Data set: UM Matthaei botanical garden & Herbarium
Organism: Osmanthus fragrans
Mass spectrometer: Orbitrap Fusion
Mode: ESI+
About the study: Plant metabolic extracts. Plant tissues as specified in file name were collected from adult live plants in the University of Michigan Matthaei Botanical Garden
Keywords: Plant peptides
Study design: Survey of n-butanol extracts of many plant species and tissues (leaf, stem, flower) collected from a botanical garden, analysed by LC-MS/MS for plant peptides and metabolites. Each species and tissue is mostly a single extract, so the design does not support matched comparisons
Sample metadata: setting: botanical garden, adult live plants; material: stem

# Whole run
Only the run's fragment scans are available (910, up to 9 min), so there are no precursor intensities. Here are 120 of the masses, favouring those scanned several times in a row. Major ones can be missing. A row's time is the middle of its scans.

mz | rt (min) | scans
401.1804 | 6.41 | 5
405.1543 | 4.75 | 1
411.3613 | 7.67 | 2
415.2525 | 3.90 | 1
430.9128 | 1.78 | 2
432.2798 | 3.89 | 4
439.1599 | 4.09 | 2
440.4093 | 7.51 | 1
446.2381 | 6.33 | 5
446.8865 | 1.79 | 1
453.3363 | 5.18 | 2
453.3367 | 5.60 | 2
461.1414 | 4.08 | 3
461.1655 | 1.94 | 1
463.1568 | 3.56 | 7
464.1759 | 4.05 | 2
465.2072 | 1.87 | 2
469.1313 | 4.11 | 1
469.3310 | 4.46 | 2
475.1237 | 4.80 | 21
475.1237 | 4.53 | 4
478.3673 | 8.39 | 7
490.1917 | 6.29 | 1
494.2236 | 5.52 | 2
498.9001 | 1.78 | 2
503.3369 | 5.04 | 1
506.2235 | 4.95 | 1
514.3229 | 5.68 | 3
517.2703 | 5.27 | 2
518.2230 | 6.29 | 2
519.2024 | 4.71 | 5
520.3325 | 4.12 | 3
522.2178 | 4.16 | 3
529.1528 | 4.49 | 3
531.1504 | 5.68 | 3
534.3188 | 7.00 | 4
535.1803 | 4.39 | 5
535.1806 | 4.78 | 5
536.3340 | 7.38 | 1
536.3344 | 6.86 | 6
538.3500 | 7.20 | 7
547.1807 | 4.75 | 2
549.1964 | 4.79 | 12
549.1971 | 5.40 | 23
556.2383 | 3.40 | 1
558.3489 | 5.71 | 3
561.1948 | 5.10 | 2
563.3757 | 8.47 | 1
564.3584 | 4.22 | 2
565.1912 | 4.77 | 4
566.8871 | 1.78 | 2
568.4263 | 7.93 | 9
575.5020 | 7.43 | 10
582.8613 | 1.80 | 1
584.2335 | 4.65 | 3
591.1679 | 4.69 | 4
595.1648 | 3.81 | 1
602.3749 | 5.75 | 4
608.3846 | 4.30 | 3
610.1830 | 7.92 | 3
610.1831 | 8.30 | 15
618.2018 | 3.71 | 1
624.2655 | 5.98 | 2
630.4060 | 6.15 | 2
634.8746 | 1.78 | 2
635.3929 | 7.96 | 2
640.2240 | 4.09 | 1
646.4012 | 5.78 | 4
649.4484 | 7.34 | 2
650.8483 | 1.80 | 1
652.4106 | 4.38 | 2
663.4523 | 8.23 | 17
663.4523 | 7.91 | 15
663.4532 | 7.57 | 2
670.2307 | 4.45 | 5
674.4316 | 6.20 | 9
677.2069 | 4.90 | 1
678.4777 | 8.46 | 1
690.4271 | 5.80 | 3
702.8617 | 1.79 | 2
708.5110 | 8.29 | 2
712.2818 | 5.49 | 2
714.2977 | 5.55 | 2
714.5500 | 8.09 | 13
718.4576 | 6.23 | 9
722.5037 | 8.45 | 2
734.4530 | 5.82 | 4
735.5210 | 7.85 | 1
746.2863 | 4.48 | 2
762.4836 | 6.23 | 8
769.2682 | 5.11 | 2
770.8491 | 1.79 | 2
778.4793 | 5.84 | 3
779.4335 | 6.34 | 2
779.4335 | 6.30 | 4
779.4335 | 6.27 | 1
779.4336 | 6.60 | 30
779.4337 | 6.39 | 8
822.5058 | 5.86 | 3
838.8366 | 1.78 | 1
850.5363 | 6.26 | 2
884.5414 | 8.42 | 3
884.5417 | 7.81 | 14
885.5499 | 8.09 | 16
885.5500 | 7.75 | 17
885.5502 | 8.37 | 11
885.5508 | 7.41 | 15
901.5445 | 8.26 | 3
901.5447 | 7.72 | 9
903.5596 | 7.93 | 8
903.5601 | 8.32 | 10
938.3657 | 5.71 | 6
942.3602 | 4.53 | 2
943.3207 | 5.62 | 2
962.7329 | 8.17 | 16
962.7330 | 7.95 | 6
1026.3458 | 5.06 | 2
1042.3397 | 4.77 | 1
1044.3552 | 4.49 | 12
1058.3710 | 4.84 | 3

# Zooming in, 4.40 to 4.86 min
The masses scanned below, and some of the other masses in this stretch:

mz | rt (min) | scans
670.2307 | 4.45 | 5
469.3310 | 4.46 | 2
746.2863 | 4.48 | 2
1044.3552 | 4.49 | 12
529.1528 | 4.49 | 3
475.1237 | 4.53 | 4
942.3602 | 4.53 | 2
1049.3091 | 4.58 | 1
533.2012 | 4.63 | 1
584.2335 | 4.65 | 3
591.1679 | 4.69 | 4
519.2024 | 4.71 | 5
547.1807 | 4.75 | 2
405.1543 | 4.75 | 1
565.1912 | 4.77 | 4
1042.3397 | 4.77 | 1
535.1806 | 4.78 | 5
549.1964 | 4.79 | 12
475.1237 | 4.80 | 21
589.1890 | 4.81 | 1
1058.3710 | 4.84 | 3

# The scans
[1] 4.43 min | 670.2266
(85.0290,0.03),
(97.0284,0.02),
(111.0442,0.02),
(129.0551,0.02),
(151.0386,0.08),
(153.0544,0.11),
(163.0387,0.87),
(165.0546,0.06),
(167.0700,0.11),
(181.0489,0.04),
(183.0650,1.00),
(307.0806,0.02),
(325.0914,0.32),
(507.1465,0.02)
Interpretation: Candidate ion formulas, none certain: C30H41NO14P+ 0.11. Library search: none.

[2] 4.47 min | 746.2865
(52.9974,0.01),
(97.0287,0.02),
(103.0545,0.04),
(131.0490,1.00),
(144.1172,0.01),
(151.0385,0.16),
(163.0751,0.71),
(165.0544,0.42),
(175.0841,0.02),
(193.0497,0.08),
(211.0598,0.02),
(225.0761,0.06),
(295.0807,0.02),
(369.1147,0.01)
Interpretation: [M+NH4]+ of C33H44O18; a weak lead is CC=C1C(OC2OC(CO)C(O)C(O)C2O)OC=C(C(=O)OC)C1CC(=O)OCC1OC(Oc2ccc(C=CCO)cc2OC)C(O)C(O)C1O or something close to it.
Fragment ions: 103.0545: C8H7+ | 131.0490: C9H7O+ | 151.0385: C8H7O3+ | 163.0751: C10H11O2+ | 165.0544: C9H9O3+ | 193.0497: C10H9O4+ | 225.0761: C11H13O5+

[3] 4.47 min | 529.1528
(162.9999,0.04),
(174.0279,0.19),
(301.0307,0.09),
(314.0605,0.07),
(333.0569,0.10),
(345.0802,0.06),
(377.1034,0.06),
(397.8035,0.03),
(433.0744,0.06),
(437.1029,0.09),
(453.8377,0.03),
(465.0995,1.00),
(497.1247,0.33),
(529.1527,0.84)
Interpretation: Formula: undetermined. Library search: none.

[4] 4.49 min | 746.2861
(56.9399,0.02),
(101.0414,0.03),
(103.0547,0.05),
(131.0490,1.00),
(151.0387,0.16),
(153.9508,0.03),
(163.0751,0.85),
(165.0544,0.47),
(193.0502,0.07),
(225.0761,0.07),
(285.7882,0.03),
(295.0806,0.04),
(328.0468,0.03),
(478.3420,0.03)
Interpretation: [M+NH4]+ of C33H44O18; a weak lead is CC=C1C(OC2OC(CO)C(O)C(O)C2O)OC=C(C(=O)OC)C1CC(=O)OCC1OC(Oc2ccc(C=CCO)cc2OC)C(O)C(O)C1O or something close to it. Likely class: Saccharolipids.
Fragment ions: 103.0547: C8H7+ | 131.0490: C9H7O+ | 151.0387: C8H7O3+ | 163.0751: C10H11O2+ | 165.0544: C9H9O3+ | 193.0502: C10H9O4+ | 225.0761: C11H13O5+ | 295.0806: C14H15O7+

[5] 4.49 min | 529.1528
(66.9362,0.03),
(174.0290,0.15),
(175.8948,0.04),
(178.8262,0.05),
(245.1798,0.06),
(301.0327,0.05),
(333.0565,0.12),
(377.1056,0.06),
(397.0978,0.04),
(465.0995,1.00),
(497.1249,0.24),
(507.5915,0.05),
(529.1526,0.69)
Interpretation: Formula: undetermined. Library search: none.

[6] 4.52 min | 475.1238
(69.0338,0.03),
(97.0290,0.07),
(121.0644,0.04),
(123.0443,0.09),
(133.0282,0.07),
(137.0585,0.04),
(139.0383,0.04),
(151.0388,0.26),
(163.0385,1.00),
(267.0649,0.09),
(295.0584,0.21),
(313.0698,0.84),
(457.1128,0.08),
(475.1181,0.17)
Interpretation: Ion formula probably C23H23O11+.
Fragment ions: 97.0290: C5H5O2+ | 121.0644: C8H9O+ | 123.0443: C7H7O2+ | 133.0282: C8H5O2+ | 151.0388: C8H7O3+ | 163.0385: C9H7O3+ | 267.0649: C16H11O4+ | 313.0698: C17H13O6+ | 457.1128: C23H21O10+ (loss of H2O)

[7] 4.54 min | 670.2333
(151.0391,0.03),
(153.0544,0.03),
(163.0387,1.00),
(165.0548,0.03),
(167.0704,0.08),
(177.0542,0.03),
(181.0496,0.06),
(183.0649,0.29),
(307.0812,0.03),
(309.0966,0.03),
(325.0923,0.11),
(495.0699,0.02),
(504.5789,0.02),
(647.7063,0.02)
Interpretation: Likely formula C30H36O16 ([M+NH4]+, ion C30H40NO16+).
Fragment ions: 163.0387: C9H7O3+ | 167.0704: C9H11O3+ | 181.0496: C9H9O4+ | 183.0649: C9H11O4+ | 325.0923: C15H17O8+

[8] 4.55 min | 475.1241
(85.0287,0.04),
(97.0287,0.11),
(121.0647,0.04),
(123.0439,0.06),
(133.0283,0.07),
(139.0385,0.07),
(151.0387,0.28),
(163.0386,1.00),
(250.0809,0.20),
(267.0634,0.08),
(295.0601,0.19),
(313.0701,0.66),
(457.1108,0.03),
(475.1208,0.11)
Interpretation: Ion formula probably C23H23O11+.
Fragment ions: 97.0287: C5H5O2+ | 121.0647: C8H9O+ | 123.0439: C7H7O2+ | 133.0283: C8H5O2+ | 139.0385: C7H7O3+ | 151.0387: C8H7O3+ | 163.0386: C9H7O3+ | 295.0601: C17H11O5+ | 313.0701: C17H13O6+ | 475.1208: C23H23O11+ precursor

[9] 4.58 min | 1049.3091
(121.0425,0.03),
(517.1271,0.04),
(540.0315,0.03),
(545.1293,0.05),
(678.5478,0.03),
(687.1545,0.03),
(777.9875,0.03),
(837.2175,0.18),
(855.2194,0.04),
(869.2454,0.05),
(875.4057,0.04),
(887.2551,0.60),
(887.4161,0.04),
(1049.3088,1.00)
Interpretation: Likely formula C46H58O26 ([M+Na]+, ion C46H58NaO26+).
Ranked candidates for C46H58O26 [M+Na]+: Lavaudioside C, CC1C(OC(=O)C=Cc2ccc(O)c(O)c2)CC2C(C(=O)OCC(O)C(O)C(O)C(O)COC3OC(COC(=O)C=Cc4ccc(O)c(O)c4)C(O)C(O)C3O)=COC(OC3OC(CO)C(O)C(O)C3O)C21: 10% | CC=C1C(OC2OC(CO)C(O)C(O)C2O)OC=C(C(=O)OC)C1CC(=O)OCC1OC(OCCc2ccc(O)c(OC3OC(CO)C(O)C(O)C3O)c2)C(O)C(O)C1OC(=O)C=Cc1ccc(O)c(O)c1 (in silico): 3% | something else: 87%
Fragment ions: 869.2454: C40H46NaO20+ | 887.2551: C40H48NaO21+ | 1049.3088: C46H58NaO26+ precursor

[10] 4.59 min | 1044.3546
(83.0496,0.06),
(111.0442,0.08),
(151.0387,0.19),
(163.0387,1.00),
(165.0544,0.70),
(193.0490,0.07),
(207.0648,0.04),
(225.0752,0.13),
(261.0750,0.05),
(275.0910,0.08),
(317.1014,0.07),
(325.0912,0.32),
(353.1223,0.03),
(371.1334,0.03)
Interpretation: Likely formula C46H58O26 ([M+NH4]+, ion C46H62NO26+).
Fragment ions: 83.0496: C5H7O+ | 111.0442: C6H7O2+ | 151.0387: C8H7O3+ | 163.0387: C9H7O3+ | 165.0544: C9H9O3+ | 193.0490: C10H9O4+ | 225.0752: C11H13O5+ | 261.0750: C14H13O5+ | 275.0910: C15H15O5+ | 317.1014: C17H17O6+ | 325.0912: C15H17O8+

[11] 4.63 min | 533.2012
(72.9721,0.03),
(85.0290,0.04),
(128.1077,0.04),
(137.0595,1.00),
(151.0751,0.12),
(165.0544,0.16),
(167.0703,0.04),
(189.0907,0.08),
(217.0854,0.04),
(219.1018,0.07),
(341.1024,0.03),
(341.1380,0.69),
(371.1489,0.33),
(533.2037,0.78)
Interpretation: Ion formula C27H33O11+; adduct and structure open.
Fragment ions: 85.0290: C4H5O2+ | 137.0595: C8H9O2+ | 151.0751: C9H11O2+ | 165.0544: C9H9O3+ | 167.0703: C9H11O3+ | 189.0907: C12H13O2+ | 217.0854: C13H13O3+ | 219.1018: C13H15O3+ | 341.1380: C20H21O5+ | 371.1489: C21H23O6+ | 533.2037: C27H33O11+ precursor

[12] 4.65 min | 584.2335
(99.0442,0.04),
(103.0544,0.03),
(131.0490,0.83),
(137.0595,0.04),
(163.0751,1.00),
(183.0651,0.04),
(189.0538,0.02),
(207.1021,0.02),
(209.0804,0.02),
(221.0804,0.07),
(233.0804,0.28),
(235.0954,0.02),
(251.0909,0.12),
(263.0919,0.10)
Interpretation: Level 3: related to the [M+NH4]+ ion of 8-Hydroxypinoresinol 4'-glucoside, COc1cc(C2OCC3C(c4ccc(OC5OC(CO)C(O)C(O)C5O)c(OC)c4)OCC23O)ccc1O, with +CH2O (+30.0106 Da). Likely C27H34O13, observed as [M+NH4]+. Treat the relationship as a lead only.
Fragment ions: 103.0544: C8H7+ | 131.0490: C9H7O+ | 137.0595: C8H9O2+ | 163.0751: C10H11O2+ | 183.0651: C9H11O4+ | 221.0804: C12H13O4+ | 233.0804: C13H13O4+ | 251.0909: C13H15O5+ | 263.0919: C14H15O5+

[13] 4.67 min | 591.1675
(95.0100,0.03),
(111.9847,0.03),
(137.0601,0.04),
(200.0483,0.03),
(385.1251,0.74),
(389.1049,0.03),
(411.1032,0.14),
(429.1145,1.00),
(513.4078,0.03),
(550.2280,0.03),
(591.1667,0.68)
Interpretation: Likely formula C26H32O14 ([M+Na]+, ion C26H32NaO14+).
Fragment ions: 137.0601: C8H9O2+ | 385.1251: C19H22NaO7+ | 429.1145: C20H22NaO9+ | 591.1667: C26H32NaO14+ precursor

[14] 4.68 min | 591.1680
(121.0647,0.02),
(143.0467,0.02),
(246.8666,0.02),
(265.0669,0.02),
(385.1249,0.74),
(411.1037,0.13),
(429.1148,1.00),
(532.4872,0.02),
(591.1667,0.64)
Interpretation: Likely formula C26H32O14 ([M+Na]+, ion C26H32NaO14+).
Fragment ions: 385.1249: C19H22NaO7+ | 411.1037: C20H20NaO8+ | 429.1148: C20H22NaO9+ | 591.1667: C26H32NaO14+ precursor

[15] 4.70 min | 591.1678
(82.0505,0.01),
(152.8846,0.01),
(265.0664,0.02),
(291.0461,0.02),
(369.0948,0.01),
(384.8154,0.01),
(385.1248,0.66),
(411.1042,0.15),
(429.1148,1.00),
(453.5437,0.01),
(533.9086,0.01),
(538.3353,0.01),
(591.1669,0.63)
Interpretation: Likely formula C26H32O14 ([M+Na]+, ion C26H32NaO14+).
Fragment ions: 385.1248: C19H22NaO7+ | 411.1042: C20H20NaO8+ | 429.1148: C20H22NaO9+ | 591.1669: C26H32NaO14+ precursor

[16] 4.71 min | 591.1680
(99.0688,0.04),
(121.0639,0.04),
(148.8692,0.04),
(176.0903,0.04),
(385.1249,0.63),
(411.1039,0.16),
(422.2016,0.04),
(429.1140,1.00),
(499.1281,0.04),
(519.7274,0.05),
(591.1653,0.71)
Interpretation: Likely formula C26H32O14 ([M+Na]+, ion C26H32NaO14+).
Fragment ions: 385.1249: C19H22NaO7+ | 411.1039: C20H20NaO8+ | 429.1140: C20H22NaO9+ | 591.1653: C26H32NaO14+ precursor

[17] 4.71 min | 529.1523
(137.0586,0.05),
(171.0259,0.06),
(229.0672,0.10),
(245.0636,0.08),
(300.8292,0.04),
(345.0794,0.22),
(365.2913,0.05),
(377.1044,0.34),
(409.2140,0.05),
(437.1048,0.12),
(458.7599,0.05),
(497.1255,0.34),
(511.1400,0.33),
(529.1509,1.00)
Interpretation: Ion formula probably C21H30NaO14+.
Fragment ions: 171.0259: C5H8NaO5+ | 245.0636: C8H14NaO7+ | 345.0794: C12H18NaO10+ | 377.1044: C13H22NaO11+ | 437.1048: C18H22NaO11+ (loss of C3H8O3) | 497.1255: C20H26NaO13+ (loss of CH4O) | 511.1400: C21H28NaO13+ (loss of H2O) | 529.1509: C21H30NaO14+ precursor

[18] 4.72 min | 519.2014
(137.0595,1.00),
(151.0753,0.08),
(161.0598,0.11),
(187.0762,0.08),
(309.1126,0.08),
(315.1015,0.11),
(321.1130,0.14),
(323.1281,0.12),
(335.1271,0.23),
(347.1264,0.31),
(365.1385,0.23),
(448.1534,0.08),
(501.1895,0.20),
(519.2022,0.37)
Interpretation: Ion formula C30H31O8+; adduct and structure open.
Fragment ions: 137.0595: C8H9O2+ | 151.0753: C9H11O2+ | 161.0598: C10H9O2+ | 187.0762: C12H11O2+ | 309.1126: C19H17O4+ | 315.1015: C21H15O3+ | 321.1130: C20H17O4+ | 323.1281: C20H19O4+ | 335.1271: C21H19O4+ | 347.1264: C22H19O4+ | 365.1385: C22H21O5+ | 501.1895: C30H29O7+ (loss of H2O) | 519.2022: C30H31O8+ precursor

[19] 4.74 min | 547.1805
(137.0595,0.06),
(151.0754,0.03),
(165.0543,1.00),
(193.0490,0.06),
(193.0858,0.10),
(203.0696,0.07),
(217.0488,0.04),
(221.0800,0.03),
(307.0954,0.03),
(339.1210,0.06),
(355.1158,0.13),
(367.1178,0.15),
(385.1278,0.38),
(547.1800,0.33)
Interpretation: Ion formula C27H31O12+; adduct and structure open.
Fragment ions: 137.0595: C8H9O2+ | 165.0543: C9H9O3+ | 193.0490: C10H9O4+ | 193.0858: C11H13O3+ | 203.0696: C12H11O3+ | 217.0488: C12H9O4+ | 367.1178: C21H19O6+ | 385.1278: C21H21O7+ | 547.1800: C27H31O12+ precursor

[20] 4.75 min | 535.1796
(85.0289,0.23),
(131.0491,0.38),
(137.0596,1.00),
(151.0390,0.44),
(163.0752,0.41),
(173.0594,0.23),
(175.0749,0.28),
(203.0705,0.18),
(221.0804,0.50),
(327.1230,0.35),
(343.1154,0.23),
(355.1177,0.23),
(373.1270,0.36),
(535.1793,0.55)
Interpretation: [M+H-H2O]+ of C26H32O13; probably COc1cc(C2OCC3(O)C(c4ccc(OC5OC(CO)C(O)C(O)C5O)c(OC)c4)OCC23O)ccc1O or a near isomer.
Fragment ions: 85.0289: C4H5O2+ | 131.0491: C9H7O+ | 137.0596: C8H9O2+ | 151.0390: C8H7O3+ | 163.0752: C10H11O2+ | 173.0594: C11H9O2+ | 175.0749: C11H11O2+ | 203.0705: C12H11O3+ | 221.0804: C12H13O4+ | 327.1230: C19H19O5+ | 355.1177: C20H19O6+ | 373.1270: C20H21O7+ | 535.1793: C26H31O12+ precursor

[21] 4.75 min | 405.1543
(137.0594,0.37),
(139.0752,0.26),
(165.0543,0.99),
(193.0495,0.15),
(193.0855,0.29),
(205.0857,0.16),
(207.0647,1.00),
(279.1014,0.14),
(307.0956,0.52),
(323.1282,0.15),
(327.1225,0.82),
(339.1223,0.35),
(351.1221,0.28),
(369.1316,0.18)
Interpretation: Ion formula probably C21H25O8+.
Fragment ions: 137.0594: C8H9O2+ | 139.0752: C8H11O2+ | 165.0543: C9H9O3+ | 193.0495: C10H9O4+ | 193.0855: C11H13O3+ | 205.0857: C12H13O3+ | 207.0647: C11H11O4+ | 279.1014: C18H15O3+ | 307.0956: C19H15O4+ | 323.1282: C20H19O4+ | 327.1225: C19H19O5+ (loss of C2H6O3) | 339.1223: C20H19O5+ | 351.1221: C21H19O5+ (loss of 3 H2O)

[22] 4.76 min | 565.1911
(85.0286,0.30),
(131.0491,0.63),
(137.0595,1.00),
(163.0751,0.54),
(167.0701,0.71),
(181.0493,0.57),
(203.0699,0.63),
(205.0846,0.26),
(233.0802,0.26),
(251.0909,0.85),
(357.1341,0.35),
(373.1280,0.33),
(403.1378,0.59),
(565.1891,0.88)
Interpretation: Ion formula C27H33O13+; adduct and structure open.
Fragment ions: 85.0286: C4H5O2+ | 131.0491: C9H7O+ | 137.0595: C8H9O2+ | 163.0751: C10H11O2+ | 167.0701: C9H11O3+ | 181.0493: C9H9O4+ | 203.0699: C12H11O3+ | 233.0802: C13H13O4+ | 251.0909: C13H15O5+ | 357.1341: C20H21O6+ | 373.1280: C20H21O7+ | 403.1378: C21H23O8+ | 565.1891: C27H33O13+ precursor

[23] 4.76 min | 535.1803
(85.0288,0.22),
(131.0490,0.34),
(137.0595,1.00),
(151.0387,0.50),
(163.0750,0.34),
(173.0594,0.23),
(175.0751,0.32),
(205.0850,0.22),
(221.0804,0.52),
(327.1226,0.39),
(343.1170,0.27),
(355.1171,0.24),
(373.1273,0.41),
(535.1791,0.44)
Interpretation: [M+H-H2O]+ of C26H32O13; probably COc1cc(C2OCC3(O)C(c4ccc(OC5OC(CO)C(O)C(O)C5O)c(OC)c4)OCC23O)ccc1O or a near isomer.
Fragment ions: 85.0288: C4H5O2+ | 131.0490: C9H7O+ | 137.0595: C8H9O2+ | 151.0387: C8H7O3+ | 163.0750: C10H11O2+ | 173.0594: C11H9O2+ | 175.0751: C11H11O2+ | 205.0850: C12H13O3+ | 221.0804: C12H13O4+ | 327.1226: C19H19O5+ | 343.1170: C19H19O6+ | 355.1171: C20H19O6+ | 373.1273: C20H21O7+ | 535.1791: C26H31O12+ precursor

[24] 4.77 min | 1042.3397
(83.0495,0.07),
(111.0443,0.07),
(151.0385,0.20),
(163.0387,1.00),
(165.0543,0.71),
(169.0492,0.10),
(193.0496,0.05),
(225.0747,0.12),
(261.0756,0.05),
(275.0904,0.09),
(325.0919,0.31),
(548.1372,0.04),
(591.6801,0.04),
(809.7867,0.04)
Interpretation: Low-mass fragments fit 111.0443 C6H7O2+, 83.0495 C5H7O+. Formula: undetermined. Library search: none.

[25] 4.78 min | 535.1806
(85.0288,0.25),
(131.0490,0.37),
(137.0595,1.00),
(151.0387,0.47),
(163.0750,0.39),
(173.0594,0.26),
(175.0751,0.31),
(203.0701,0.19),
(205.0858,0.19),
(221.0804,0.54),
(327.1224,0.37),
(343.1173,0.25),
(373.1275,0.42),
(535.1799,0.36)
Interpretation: [M+H-H2O]+ of C26H32O13; probably COc1cc(C2OCC3(O)C(c4ccc(OC5OC(CO)C(O)C(O)C5O)c(OC)c4)OCC23O)ccc1O or a near isomer.
Fragment ions: 85.0288: C4H5O2+ | 131.0490: C9H7O+ | 137.0595: C8H9O2+ | 151.0387: C8H7O3+ | 163.0750: C10H11O2+ | 173.0594: C11H9O2+ | 175.0751: C11H11O2+ | 203.0701: C12H11O3+ | 205.0858: C12H13O3+ | 221.0804: C12H13O4+ | 327.1224: C19H19O5+ | 343.1173: C19H19O6+ | 373.1275: C20H21O7+ | 535.1799: C26H31O12+ precursor

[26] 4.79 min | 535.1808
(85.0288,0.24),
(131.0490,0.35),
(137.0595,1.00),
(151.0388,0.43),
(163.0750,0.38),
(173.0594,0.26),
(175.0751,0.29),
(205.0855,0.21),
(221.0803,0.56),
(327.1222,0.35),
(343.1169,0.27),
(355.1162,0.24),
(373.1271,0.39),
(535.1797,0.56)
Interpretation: [M+H-H2O]+ of C26H32O13; probably COc1cc(C2OCC3(O)C(c4ccc(OC5OC(CO)C(O)C(O)C5O)c(OC)c4)OCC23O)ccc1O or a near isomer.
Fragment ions: 85.0288: C4H5O2+ | 131.0490: C9H7O+ | 137.0595: C8H9O2+ | 151.0388: C8H7O3+ | 163.0750: C10H11O2+ | 173.0594: C11H9O2+ | 175.0751: C11H11O2+ | 205.0855: C12H13O3+ | 221.0803: C12H13O4+ | 327.1222: C19H19O5+ | 343.1169: C19H19O6+ | 355.1162: C20H19O6+ | 373.1271: C20H21O7+ | 535.1797: C26H31O12+ precursor

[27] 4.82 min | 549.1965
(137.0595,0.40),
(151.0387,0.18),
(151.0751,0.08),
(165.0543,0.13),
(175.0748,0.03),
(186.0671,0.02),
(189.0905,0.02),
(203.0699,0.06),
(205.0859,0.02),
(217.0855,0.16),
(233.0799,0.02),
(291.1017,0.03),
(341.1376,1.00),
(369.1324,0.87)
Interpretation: Ion formula C27H33O12+; adduct and structure open.
Fragment ions: 137.0595: C8H9O2+ | 151.0387: C8H7O3+ | 151.0751: C9H11O2+ | 165.0543: C9H9O3+ | 203.0699: C12H11O3+ | 217.0855: C13H13O3+ | 341.1376: C20H21O5+ | 369.1324: C21H21O6+

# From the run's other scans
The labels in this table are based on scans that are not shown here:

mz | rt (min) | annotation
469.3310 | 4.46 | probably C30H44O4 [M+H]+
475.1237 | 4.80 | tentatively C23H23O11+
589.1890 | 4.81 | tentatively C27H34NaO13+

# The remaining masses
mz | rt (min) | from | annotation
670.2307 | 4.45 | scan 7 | probably C30H36O16 [M+NH4]+
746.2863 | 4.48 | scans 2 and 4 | tentatively CC=C1C(OC2OC(CO)C(O)C(O)C2O)OC=C(C(=O)OC)C1CC(=O)OCC1OC(Oc2ccc(C=CCO)cc2OC)C(O)C(O)C1O or an isomer, C33H44O18 [M+NH4]+
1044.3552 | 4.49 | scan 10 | probably C46H58O26 [M+NH4]+
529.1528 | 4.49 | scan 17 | tentatively C21H30NaO14+
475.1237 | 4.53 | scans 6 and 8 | tentatively C23H23O11+
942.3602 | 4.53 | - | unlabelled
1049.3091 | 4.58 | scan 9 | probably C46H58O26 [M+Na]+
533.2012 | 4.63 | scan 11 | C27H33O11+
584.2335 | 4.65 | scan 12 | probably C27H34O13 [M+NH4]+
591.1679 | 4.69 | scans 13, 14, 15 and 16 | probably C26H32O14 [M+Na]+
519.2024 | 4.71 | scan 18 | C30H31O8+
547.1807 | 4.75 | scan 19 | C27H31O12+
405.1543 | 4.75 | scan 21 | tentatively C21H25O8+
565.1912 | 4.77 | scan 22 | C27H33O13+
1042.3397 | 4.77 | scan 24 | unlabelled
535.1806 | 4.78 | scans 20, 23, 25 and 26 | likely COc1cc(C2OCC3(O)C(c4ccc(OC5OC(CO)C(O)C(O)C5O)c(OC)c4)OCC23O)ccc1O or an isomer, C26H32O13 [M+H-H2O]+
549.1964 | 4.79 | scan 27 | C27H33O12+
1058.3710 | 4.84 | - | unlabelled